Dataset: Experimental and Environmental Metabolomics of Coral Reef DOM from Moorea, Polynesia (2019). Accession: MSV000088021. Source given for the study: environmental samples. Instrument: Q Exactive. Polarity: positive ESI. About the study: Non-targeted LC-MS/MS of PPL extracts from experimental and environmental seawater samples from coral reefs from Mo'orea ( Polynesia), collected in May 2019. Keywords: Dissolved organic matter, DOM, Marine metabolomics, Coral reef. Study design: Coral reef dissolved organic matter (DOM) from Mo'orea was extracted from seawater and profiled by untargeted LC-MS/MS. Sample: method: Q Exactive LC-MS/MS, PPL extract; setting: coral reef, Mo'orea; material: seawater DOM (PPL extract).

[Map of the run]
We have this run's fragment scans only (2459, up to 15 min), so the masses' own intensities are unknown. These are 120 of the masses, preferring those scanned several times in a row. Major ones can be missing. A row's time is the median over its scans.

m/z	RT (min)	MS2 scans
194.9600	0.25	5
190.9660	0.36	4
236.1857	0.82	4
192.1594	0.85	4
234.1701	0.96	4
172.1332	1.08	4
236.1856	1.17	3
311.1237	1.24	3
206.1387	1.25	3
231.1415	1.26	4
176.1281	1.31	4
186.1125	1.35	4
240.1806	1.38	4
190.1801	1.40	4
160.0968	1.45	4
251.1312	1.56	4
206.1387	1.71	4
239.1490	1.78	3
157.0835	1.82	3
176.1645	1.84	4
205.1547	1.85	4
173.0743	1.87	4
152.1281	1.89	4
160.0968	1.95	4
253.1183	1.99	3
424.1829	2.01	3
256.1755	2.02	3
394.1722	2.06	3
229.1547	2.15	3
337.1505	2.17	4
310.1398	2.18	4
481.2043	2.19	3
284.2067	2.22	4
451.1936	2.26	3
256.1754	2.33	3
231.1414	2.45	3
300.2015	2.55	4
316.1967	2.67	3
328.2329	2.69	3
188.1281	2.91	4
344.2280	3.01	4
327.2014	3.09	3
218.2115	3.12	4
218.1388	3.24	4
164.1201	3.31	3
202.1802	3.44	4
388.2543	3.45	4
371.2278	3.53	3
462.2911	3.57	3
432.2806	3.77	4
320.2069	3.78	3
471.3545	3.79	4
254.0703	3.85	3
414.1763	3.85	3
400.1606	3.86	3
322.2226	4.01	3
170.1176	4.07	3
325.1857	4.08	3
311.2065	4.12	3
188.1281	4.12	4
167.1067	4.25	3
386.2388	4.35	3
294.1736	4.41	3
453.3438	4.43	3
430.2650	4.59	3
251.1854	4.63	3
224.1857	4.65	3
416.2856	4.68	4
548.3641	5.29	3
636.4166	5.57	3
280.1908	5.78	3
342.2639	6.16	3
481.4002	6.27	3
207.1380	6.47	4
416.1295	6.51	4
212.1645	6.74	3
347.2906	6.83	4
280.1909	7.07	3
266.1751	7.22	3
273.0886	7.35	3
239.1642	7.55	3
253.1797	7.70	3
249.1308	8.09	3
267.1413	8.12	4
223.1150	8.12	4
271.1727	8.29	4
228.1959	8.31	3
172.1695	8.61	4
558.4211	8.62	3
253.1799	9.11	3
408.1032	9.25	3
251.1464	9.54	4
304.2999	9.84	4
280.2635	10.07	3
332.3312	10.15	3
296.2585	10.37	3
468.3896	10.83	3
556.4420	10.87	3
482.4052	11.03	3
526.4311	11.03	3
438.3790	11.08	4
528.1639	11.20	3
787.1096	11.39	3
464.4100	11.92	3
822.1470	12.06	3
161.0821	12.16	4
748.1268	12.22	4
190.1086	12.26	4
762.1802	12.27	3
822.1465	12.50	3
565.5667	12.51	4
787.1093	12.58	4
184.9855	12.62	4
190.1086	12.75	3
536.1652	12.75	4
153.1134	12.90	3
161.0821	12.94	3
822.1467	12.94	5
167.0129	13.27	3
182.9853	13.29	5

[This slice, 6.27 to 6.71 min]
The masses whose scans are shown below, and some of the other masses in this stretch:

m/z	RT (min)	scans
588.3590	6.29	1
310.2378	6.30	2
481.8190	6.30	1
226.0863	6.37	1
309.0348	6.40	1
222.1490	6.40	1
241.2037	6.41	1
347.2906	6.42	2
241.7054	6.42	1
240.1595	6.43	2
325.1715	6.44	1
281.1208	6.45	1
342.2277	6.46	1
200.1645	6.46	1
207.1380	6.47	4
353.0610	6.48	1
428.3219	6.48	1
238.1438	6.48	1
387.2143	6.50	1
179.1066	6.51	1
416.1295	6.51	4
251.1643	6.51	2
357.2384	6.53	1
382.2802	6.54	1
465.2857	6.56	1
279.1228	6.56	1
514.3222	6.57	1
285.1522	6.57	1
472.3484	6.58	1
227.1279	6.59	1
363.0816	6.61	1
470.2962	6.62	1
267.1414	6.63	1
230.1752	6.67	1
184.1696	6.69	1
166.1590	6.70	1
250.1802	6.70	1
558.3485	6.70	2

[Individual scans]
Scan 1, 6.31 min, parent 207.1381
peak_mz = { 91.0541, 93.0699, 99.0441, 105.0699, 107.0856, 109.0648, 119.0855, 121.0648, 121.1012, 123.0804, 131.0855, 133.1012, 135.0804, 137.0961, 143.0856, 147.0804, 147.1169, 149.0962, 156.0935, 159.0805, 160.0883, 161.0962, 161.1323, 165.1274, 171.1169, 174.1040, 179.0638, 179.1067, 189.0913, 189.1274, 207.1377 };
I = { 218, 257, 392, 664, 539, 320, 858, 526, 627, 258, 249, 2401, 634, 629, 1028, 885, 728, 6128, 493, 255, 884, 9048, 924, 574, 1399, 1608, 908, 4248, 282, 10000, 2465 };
Likely formula C13H18O2 ([M+H]+, ion C13H19O2+). Confidence 0.89.
Annotated peaks:
- m/z 105.0699 C8H9+
- m/z 107.0856 C8H11+
- m/z 119.0855 C9H11+
- m/z 121.0648 C8H9O+
- m/z 121.1012 C9H13+
- m/z 133.1012 C10H13+
- m/z 135.0804 C9H11O+
- m/z 137.0961 C9H13O+
- m/z 143.0856 C11H11+
- m/z 147.0804 C10H11O+
- m/z 147.1169 C11H15+
- m/z 149.0962 C10H13O+
- m/z 161.0962 C11H13O+
- m/z 161.1323 C12H17+
- m/z 165.1274 C11H17O+
- m/z 171.1169 C13H15+
- m/z 174.1040 C12H14O+•
- m/z 179.1067 C11H15O2+
- m/z 189.1274 C13H17O+
- m/z 207.1377 precursor

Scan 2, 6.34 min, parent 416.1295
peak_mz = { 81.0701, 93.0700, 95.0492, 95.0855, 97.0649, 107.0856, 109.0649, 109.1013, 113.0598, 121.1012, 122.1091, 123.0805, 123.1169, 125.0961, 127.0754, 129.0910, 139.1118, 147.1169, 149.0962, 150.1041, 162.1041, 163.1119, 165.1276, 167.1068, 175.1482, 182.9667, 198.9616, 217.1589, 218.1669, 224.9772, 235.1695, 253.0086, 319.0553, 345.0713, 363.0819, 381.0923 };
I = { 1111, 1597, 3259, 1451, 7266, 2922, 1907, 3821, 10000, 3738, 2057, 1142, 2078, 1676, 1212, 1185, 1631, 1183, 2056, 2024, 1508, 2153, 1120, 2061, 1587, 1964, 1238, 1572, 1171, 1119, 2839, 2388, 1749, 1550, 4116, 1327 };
Losses from the precursor: H2O + NH3 to 381.0923. Fragments with one fitting formula: 167.1068 C10H15O2+, 165.1276 C11H17O+, 163.1119 C11H15O+, 149.0962 C10H13O+, 147.1169 C11H15+, 139.1118 C9H15O+, 129.0910 C7H13O2+, 127.0754 C7H11O2+, 125.0961 C8H13O+, 123.1169 C9H15+, 123.0805 C8H11O+, 121.1012 C9H13+, 113.0598 C6H9O2+, 109.1013 C8H13+, 109.0649 C7H9O+, 107.0856 C8H11+, 97.0649 C6H9O+, 95.0855 C7H11+, 95.0492 C6H7O+, 93.0700 C7H9+, 81.0701 C6H9+. Candidate ion formulas, none certain: C16H22N3O10+, score 0.41.

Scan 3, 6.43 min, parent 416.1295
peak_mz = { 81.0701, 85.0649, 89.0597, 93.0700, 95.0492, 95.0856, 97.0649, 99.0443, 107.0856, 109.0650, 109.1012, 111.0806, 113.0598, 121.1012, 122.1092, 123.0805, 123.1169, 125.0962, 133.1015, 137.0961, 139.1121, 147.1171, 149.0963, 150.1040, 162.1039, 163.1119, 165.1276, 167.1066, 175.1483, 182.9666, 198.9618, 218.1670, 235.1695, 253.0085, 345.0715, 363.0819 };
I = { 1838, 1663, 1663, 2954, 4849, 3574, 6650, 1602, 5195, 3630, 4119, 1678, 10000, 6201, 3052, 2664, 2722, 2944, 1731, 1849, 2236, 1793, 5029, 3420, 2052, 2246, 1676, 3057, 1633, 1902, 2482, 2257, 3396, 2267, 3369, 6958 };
Fragments with one fitting formula: 165.1276 C11H17O+, 163.1119 C11H15O+, 149.0963 C10H13O+, 147.1171 C11H15+, 139.1121 C9H15O+, 137.0961 C9H13O+, 133.1015 C10H13+, 125.0962 C8H13O+, 123.1169 C9H15+, 123.0805 C8H11O+, 121.1012 C9H13+, 113.0598 C6H9O2+, 111.0806 C7H11O+, 109.1012 C8H13+, 109.0650 C7H9O+, 107.0856 C8H11+, 99.0443 C5H7O2+, 97.0649 C6H9O+, 95.0856 C7H11+, 95.0492 C6H7O+, 93.0700 C7H9+, 89.0597 C4H9O2+, 85.0649 C5H9O+, 81.0701 C6H9+. Candidate ion formulas, none certain: C12H28NNaO11P+, score 0.09.

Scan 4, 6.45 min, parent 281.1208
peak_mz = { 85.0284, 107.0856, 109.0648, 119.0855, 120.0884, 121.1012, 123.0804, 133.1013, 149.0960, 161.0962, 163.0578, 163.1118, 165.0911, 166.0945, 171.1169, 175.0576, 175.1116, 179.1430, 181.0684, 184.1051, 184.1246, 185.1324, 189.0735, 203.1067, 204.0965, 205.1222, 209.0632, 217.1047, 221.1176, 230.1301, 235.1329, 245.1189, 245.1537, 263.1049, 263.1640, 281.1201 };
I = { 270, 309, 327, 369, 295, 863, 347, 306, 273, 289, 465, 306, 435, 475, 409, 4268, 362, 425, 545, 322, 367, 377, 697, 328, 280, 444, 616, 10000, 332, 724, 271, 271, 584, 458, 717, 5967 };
Best ion formula, uncertain: C15H21O3S+. Confidence 0.57.
Structure candidates for C15H20O3S [M+H]+, most likely first:
- 29% 4-(2-hydroxyethyl)-3-phenylsulfanyl-5-propyloxolan-2-one, CCCC1OC(=O)C(Sc2ccccc2)C1CCO
- 71% none of these
Annotated peaks:
- m/z 121.1012 C9H13+
- m/z 163.0578 C10H11S+
- m/z 165.0911 C10H13O2+
- m/z 171.1169 C13H15+
- m/z 175.0576 C11H11S+
- m/z 179.1430 C12H19O+
- m/z 181.0684 C10H13OS+
- m/z 189.0735 C12H13S+
- m/z 205.1222 C13H17O2+
- m/z 209.0632 C11H13O2S+
- m/z 217.1047 C14H17S+
- m/z 281.1201 precursor

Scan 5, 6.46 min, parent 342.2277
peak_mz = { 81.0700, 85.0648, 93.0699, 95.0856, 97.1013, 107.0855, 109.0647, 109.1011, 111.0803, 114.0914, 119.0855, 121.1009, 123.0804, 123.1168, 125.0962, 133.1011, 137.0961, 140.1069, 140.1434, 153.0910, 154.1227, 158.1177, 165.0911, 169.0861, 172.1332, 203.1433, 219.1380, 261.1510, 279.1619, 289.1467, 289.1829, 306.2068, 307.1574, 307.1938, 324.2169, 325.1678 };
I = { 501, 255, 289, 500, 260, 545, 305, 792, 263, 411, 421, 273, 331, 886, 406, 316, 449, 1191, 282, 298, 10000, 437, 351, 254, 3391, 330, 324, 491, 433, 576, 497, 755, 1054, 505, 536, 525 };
Likely formula C18H31NO5 ([M+H]+, ion C18H32NO5+). Confidence 0.89.
Annotated peaks:
- m/z 81.0700 C6H9+
- m/z 95.0856 C7H11+
- m/z 107.0855 C8H11+
- m/z 109.1011 C8H13+
- m/z 114.0914 C6H12NO+
- m/z 119.0855 C9H11+
- m/z 123.1168 C9H15+
- m/z 125.0962 C8H13O+
- m/z 137.0961 C9H13O+
- m/z 140.1069 C8H14NO+
- m/z 154.1227 C9H16NO+
- m/z 158.1177 C8H16NO2+
- m/z 172.1332 C9H18NO2+
- m/z 306.2068 C18H28NO3+
- m/z 324.2169 C18H30NO4+

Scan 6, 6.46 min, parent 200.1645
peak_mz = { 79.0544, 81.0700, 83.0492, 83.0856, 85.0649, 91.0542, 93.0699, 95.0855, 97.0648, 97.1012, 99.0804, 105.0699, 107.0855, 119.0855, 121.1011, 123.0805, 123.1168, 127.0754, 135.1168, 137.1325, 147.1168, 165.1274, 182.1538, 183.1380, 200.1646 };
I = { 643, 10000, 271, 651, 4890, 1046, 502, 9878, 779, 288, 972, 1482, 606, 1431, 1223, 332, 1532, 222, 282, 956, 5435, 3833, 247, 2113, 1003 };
Composition C11H22NO2+; not identified further. Confidence 0.96.
Annotated peaks:
- m/z 79.0544 C6H7+
- m/z 81.0700 C6H9+
- m/z 83.0856 C6H11+
- m/z 85.0649 C5H9O+
- m/z 91.0542 C7H7+
- m/z 93.0699 C7H9+
- m/z 95.0855 C7H11+
- m/z 97.0648 C6H9O+
- m/z 99.0804 C6H11O+
- m/z 105.0699 C8H9+
- m/z 107.0855 C8H11+
- m/z 119.0855 C9H11+
- m/z 121.1011 C9H13+
- m/z 123.1168 C9H15+
- m/z 137.1325 C10H17+
- m/z 147.1168 C11H15+
- m/z 165.1274 C11H17O+
- m/z 183.1380 C11H19O2+
- m/z 200.1646 precursor

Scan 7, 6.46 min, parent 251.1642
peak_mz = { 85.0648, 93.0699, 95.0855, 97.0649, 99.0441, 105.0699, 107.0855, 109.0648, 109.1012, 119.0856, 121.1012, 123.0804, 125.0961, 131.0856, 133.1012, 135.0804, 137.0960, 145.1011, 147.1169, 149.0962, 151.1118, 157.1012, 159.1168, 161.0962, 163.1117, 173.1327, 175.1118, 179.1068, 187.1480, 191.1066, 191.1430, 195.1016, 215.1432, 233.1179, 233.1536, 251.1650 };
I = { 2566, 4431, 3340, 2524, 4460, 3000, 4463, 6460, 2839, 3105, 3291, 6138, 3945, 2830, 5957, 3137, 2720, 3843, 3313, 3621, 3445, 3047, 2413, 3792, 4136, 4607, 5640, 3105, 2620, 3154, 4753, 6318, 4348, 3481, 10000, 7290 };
Likely formula C15H22O3 ([M+H]+, ion C15H23O3+). Confidence 0.86.
Annotated peaks:
- m/z 85.0648 C5H9O+
- m/z 93.0699 C7H9+
- m/z 95.0855 C7H11+
- m/z 97.0649 C6H9O+
- m/z 99.0441 C5H7O2+
- m/z 105.0699 C8H9+
- m/z 107.0855 C8H11+
- m/z 109.0648 C7H9O+
- m/z 109.1012 C8H13+
- m/z 119.0856 C9H11+
- m/z 121.1012 C9H13+
- m/z 123.0804 C8H11O+
- m/z 125.0961 C8H13O+
- m/z 131.0856 C10H11+
- m/z 133.1012 C10H13+
- m/z 135.0804 C9H11O+
- m/z 137.0960 C9H13O+
- m/z 145.1011 C11H13+
- m/z 147.1169 C11H15+
- m/z 149.0962 C10H13O+
- m/z 151.1118 C10H15O+
- m/z 157.1012 C12H13+
- m/z 159.1168 C12H15+
- m/z 161.0962 C11H13O+
- m/z 163.1117 C11H15O+
- m/z 173.1327 C13H17+
- m/z 175.1118 C12H15O+
- m/z 179.1068 C11H15O2+
- m/z 187.1480 C14H19+
- m/z 191.1066 C12H15O2+
- m/z 191.1430 C13H19O+
- m/z 195.1016 C11H15O3+
- m/z 215.1432 C15H19O+
- m/z 233.1536 C15H21O2+
- m/z 251.1650 precursor

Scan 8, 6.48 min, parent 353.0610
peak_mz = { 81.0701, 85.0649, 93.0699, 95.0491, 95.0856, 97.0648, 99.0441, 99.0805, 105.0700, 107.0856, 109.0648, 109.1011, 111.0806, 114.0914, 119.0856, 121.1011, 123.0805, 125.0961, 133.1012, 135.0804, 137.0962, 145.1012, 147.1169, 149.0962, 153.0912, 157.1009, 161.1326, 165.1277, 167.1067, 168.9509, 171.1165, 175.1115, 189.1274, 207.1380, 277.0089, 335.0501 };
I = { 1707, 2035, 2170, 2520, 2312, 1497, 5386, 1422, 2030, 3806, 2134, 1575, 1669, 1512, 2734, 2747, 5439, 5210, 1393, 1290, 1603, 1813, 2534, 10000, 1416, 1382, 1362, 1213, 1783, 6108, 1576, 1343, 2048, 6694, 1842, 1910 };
Losses from the precursor: H2O to 335.0501. Fragments with one fitting formula: 149.0962 C10H13O+, 147.1169 C11H15+, 145.1012 C11H13+, 137.0962 C9H13O+, 135.0804 C9H11O+, 133.1012 C10H13+, 125.0961 C8H13O+, 123.0805 C8H11O+, 121.1011 C9H13+, 119.0856 C9H11+, 114.0914 C6H12NO+, 111.0806 C7H11O+, 109.1011 C8H13+, 109.0648 C7H9O+, 107.0856 C8H11+, 105.0700 C8H9+, 99.0805 C6H11O+, 99.0441 C5H7O2+, 97.0648 C6H9O+, 95.0856 C7H11+, 95.0491 C6H7O+, 93.0699 C7H9+, 85.0649 C5H9O+, 81.0701 C6H9+.

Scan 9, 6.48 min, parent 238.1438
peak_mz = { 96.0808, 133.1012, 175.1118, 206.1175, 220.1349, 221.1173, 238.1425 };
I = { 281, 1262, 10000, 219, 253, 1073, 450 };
Composition C13H20NO3+; not identified further. Confidence 1.00.
Annotated peaks:
- m/z 133.1012 C10H13+
- m/z 175.1118 C12H15O+
- m/z 221.1173 C13H17O3+
- m/z 238.1425 precursor

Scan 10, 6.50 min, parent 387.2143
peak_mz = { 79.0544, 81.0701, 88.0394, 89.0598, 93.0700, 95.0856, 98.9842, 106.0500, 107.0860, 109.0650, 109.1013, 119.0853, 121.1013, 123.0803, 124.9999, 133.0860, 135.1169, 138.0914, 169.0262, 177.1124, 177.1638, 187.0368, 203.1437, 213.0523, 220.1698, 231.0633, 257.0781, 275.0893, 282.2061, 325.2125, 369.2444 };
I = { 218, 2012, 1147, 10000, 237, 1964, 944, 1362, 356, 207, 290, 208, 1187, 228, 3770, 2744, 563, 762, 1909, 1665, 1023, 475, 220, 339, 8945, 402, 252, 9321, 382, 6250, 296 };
Best ion formula, uncertain: C16H36O8P+. Confidence 0.64.
Structure candidates for C16H35O8P [M+H]+, most likely first:
- 11% bis[2-(2-butoxyethoxy)ethyl] hydrogen phosphate, CCCCOCCOCCOP(=O)(O)OCCOCCOCCCC
- 9% CCCCCCCCOCCOCCOCCOCCOP(=O)(O)O (in silico)
- 80% none of these
Annotated peaks:
- m/z 81.0701 C6H9+
- m/z 89.0598 C4H9O2+
- m/z 95.0856 C7H11+
- m/z 98.9842 H4O4P+
- m/z 121.1013 C9H13+
- m/z 124.9999 C2H6O4P+
- m/z 133.0860 C6H13O3+
- m/z 135.1169 C10H15+
- m/z 169.0262 C4H10O5P+
- m/z 177.1124 C8H17O4+
- m/z 177.1638 C13H21+
- m/z 187.0368 C4H12O6P+
- m/z 231.0633 C6H16O7P+
- m/z 275.0893 C8H20O8P+

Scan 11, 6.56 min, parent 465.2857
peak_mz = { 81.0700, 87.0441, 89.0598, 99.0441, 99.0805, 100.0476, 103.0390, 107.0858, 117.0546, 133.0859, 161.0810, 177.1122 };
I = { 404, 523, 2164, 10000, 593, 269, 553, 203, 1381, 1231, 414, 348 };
Fragments with one fitting formula: 133.0859 C6H13O3+, 117.0546 C5H9O3+, 103.0390 C4H7O3+, 99.0805 C6H11O+, 99.0441 C5H7O2+, 89.0598 C4H9O2+, 87.0441 C4H7O2+. Candidate ion formulas, none certain: C26H41O7+, score 0.26.

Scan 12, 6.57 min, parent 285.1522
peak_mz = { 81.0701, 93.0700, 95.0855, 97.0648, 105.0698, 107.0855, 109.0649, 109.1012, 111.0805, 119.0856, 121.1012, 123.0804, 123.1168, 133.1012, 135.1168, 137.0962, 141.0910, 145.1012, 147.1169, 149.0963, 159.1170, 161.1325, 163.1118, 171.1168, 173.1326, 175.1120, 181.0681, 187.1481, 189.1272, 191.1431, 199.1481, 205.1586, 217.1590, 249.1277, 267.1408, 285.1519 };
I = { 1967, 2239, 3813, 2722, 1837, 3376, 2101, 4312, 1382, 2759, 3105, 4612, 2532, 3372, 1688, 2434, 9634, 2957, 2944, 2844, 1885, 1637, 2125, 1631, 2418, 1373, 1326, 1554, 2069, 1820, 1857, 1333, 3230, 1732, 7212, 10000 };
Composition C15H25O3S+; not identified further. This scan alone may not settle the call. Confidence 0.96.
Annotated peaks:
- m/z 81.0701 C6H9+
- m/z 93.0700 C7H9+
- m/z 95.0855 C7H11+
- m/z 97.0648 C6H9O+
- m/z 105.0698 C8H9+
- m/z 107.0855 C8H11+
- m/z 109.0649 C7H9O+
- m/z 109.1012 C8H13+
- m/z 111.0805 C7H11O+
- m/z 119.0856 C9H11+
- m/z 121.1012 C9H13+
- m/z 123.0804 C8H11O+
- m/z 123.1168 C9H15+
- m/z 133.1012 C10H13+
- m/z 135.1168 C10H15+
- m/z 137.0962 C9H13O+
- m/z 141.0910 C8H13O2+
- m/z 145.1012 C11H13+
- m/z 147.1169 C11H15+
- m/z 149.0963 C10H13O+
- m/z 159.1170 C12H15+
- m/z 161.1325 C12H17+
- m/z 163.1118 C11H15O+
- m/z 171.1168 C13H15+
- m/z 173.1326 C13H17+
- m/z 175.1120 C12H15O+
- m/z 181.0681 C10H13OS+
- m/z 187.1481 C14H19+
- m/z 189.1272 C13H17O+
- m/z 191.1431 C13H19O+
- m/z 199.1481 C15H19+
- m/z 205.1586 C14H21O+
- m/z 217.1590 C15H21O+
- m/z 267.1408 C15H23O2S+
- m/z 285.1519 precursor

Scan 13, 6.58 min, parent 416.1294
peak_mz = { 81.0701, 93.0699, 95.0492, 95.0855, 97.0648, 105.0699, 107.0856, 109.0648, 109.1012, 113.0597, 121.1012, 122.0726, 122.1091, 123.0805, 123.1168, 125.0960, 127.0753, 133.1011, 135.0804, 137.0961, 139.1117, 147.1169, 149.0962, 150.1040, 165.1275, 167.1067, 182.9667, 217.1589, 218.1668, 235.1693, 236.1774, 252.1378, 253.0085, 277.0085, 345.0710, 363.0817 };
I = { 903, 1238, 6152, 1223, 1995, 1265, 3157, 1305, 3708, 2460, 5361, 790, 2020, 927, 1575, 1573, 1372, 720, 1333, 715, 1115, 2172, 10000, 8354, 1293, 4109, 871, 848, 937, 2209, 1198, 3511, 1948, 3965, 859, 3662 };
Fragments with one fitting formula: 167.1067 C10H15O2+, 165.1275 C11H17O+, 149.0962 C10H13O+, 147.1169 C11H15+, 139.1117 C9H15O+, 137.0961 C9H13O+, 135.0804 C9H11O+, 133.1011 C10H13+, 127.0753 C7H11O2+, 125.0960 C8H13O+, 123.1168 C9H15+, 123.0805 C8H11O+, 121.1012 C9H13+, 113.0597 C6H9O2+, 109.1012 C8H13+, 109.0648 C7H9O+, 107.0856 C8H11+, 105.0699 C8H9+, 97.0648 C6H9O+, 95.0855 C7H11+, 95.0492 C6H7O+, 93.0699 C7H9+, 81.0701 C6H9+.

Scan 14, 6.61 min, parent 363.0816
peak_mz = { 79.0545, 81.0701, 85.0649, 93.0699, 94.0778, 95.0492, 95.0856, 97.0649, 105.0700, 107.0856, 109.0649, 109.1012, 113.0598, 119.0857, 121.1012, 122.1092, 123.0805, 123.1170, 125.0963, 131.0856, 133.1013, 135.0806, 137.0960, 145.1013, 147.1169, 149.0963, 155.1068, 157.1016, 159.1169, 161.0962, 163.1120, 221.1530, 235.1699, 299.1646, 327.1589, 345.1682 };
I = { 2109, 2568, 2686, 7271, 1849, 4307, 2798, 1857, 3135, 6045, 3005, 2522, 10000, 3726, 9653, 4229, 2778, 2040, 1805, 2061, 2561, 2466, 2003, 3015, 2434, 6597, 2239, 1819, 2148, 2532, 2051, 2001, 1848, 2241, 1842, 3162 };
Fragments with one fitting formula: 159.1169 C12H15+, 157.1016 C12H13+, 155.1068 C9H15O2+, 149.0963 C10H13O+, 147.1169 C11H15+, 145.1013 C11H13+, 137.0960 C9H13O+, 135.0806 C9H11O+, 133.1013 C10H13+, 131.0856 C10H11+, 125.0963 C8H13O+, 123.1170 C9H15+, 123.0805 C8H11O+, 121.1012 C9H13+, 119.0857 C9H11+, 113.0598 C6H9O2+, 109.1012 C8H13+, 109.0649 C7H9O+, 107.0856 C8H11+, 105.0700 C8H9+, 97.0649 C6H9O+, 95.0856 C7H11+, 95.0492 C6H7O+, 93.0699 C7H9+, 85.0649 C5H9O+, 81.0701 C6H9+, 79.0545 C6H7+. Candidate ion formulas, none certain: C12H21NaO9P+, score 0.15.

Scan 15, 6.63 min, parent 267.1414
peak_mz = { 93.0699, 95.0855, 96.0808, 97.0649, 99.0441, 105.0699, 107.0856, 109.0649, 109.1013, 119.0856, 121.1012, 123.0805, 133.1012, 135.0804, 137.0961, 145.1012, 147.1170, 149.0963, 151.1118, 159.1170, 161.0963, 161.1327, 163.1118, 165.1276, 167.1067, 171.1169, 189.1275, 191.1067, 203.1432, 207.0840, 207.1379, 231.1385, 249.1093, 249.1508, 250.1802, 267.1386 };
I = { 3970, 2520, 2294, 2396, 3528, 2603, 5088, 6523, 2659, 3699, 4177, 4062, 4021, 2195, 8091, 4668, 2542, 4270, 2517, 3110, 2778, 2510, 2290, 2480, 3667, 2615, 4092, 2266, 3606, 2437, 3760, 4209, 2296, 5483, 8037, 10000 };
Fragments with one fitting formula: 167.1067 C10H15O2+, 165.1276 C11H17O+, 163.1118 C11H15O+, 161.1327 C12H17+, 159.1170 C12H15+, 151.1118 C10H15O+, 149.0963 C10H13O+, 147.1170 C11H15+, 145.1012 C11H13+, 137.0961 C9H13O+, 135.0804 C9H11O+, 133.1012 C10H13+, 123.0805 C8H11O+, 121.1012 C9H13+, 119.0856 C9H11+, 109.1013 C8H13+, 109.0649 C7H9O+, 107.0856 C8H11+, 105.0699 C8H9+, 99.0441 C5H7O2+, 97.0649 C6H9O+, 96.0808 C6H10N+, 95.0855 C7H11+, 93.0699 C7H9+.

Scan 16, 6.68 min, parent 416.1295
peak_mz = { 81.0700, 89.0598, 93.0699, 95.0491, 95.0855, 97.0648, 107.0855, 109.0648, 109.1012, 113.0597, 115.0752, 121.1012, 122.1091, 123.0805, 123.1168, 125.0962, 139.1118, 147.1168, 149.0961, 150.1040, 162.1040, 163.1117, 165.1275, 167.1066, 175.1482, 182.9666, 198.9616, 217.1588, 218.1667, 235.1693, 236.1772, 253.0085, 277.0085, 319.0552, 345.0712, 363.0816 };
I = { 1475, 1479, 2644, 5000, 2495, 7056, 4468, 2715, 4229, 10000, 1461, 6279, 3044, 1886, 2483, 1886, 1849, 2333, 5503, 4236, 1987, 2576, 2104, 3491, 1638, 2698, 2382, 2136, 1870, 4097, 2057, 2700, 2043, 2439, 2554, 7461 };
Fragments with one fitting formula: 165.1275 C11H17O+, 163.1117 C11H15O+, 149.0961 C10H13O+, 147.1168 C11H15+, 139.1118 C9H15O+, 125.0962 C8H13O+, 123.1168 C9H15+, 123.0805 C8H11O+, 121.1012 C9H13+, 115.0752 C6H11O2+, 113.0597 C6H9O2+, 109.1012 C8H13+, 109.0648 C7H9O+, 107.0855 C8H11+, 97.0648 C6H9O+, 95.0855 C7H11+, 95.0491 C6H7O+, 93.0699 C7H9+, 89.0598 C4H9O2+, 81.0700 C6H9+. Candidate ion formulas, none certain: C12H28NNaO11P+, score 0.10.

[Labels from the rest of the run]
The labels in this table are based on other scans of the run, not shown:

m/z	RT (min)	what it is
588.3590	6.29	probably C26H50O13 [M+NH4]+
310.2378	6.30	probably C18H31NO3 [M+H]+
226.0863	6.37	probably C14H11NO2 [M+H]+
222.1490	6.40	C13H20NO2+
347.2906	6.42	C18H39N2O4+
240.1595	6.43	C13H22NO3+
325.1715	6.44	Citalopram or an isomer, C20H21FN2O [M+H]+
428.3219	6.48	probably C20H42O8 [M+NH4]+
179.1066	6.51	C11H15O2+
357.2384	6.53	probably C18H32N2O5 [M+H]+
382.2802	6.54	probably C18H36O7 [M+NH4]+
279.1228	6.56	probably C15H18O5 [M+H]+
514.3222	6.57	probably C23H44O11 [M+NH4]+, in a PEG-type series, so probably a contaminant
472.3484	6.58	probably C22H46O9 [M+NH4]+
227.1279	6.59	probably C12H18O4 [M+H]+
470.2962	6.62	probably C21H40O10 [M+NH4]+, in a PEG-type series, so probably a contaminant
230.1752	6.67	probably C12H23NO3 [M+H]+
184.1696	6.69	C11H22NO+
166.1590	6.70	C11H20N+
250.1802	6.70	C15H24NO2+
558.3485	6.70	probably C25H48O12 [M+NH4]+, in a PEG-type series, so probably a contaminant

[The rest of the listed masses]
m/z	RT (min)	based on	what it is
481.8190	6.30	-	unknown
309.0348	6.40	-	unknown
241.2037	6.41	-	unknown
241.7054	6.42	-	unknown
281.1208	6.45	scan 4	tentatively C15H21O3S+
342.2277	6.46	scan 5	probably C18H31NO5 [M+H]+
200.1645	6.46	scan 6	C11H22NO2+
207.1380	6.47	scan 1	probably C13H18O2 [M+H]+
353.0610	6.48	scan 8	unknown
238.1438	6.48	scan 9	C13H20NO3+
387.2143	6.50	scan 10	tentatively C16H36O8P+
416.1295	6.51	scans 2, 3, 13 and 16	unknown
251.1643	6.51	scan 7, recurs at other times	probably C15H22O3 [M+H]+ (perhaps background, or a peak's tail)
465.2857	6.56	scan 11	unknown
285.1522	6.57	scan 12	probably C15H25O3S+
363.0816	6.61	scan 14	unknown
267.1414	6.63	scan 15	unknown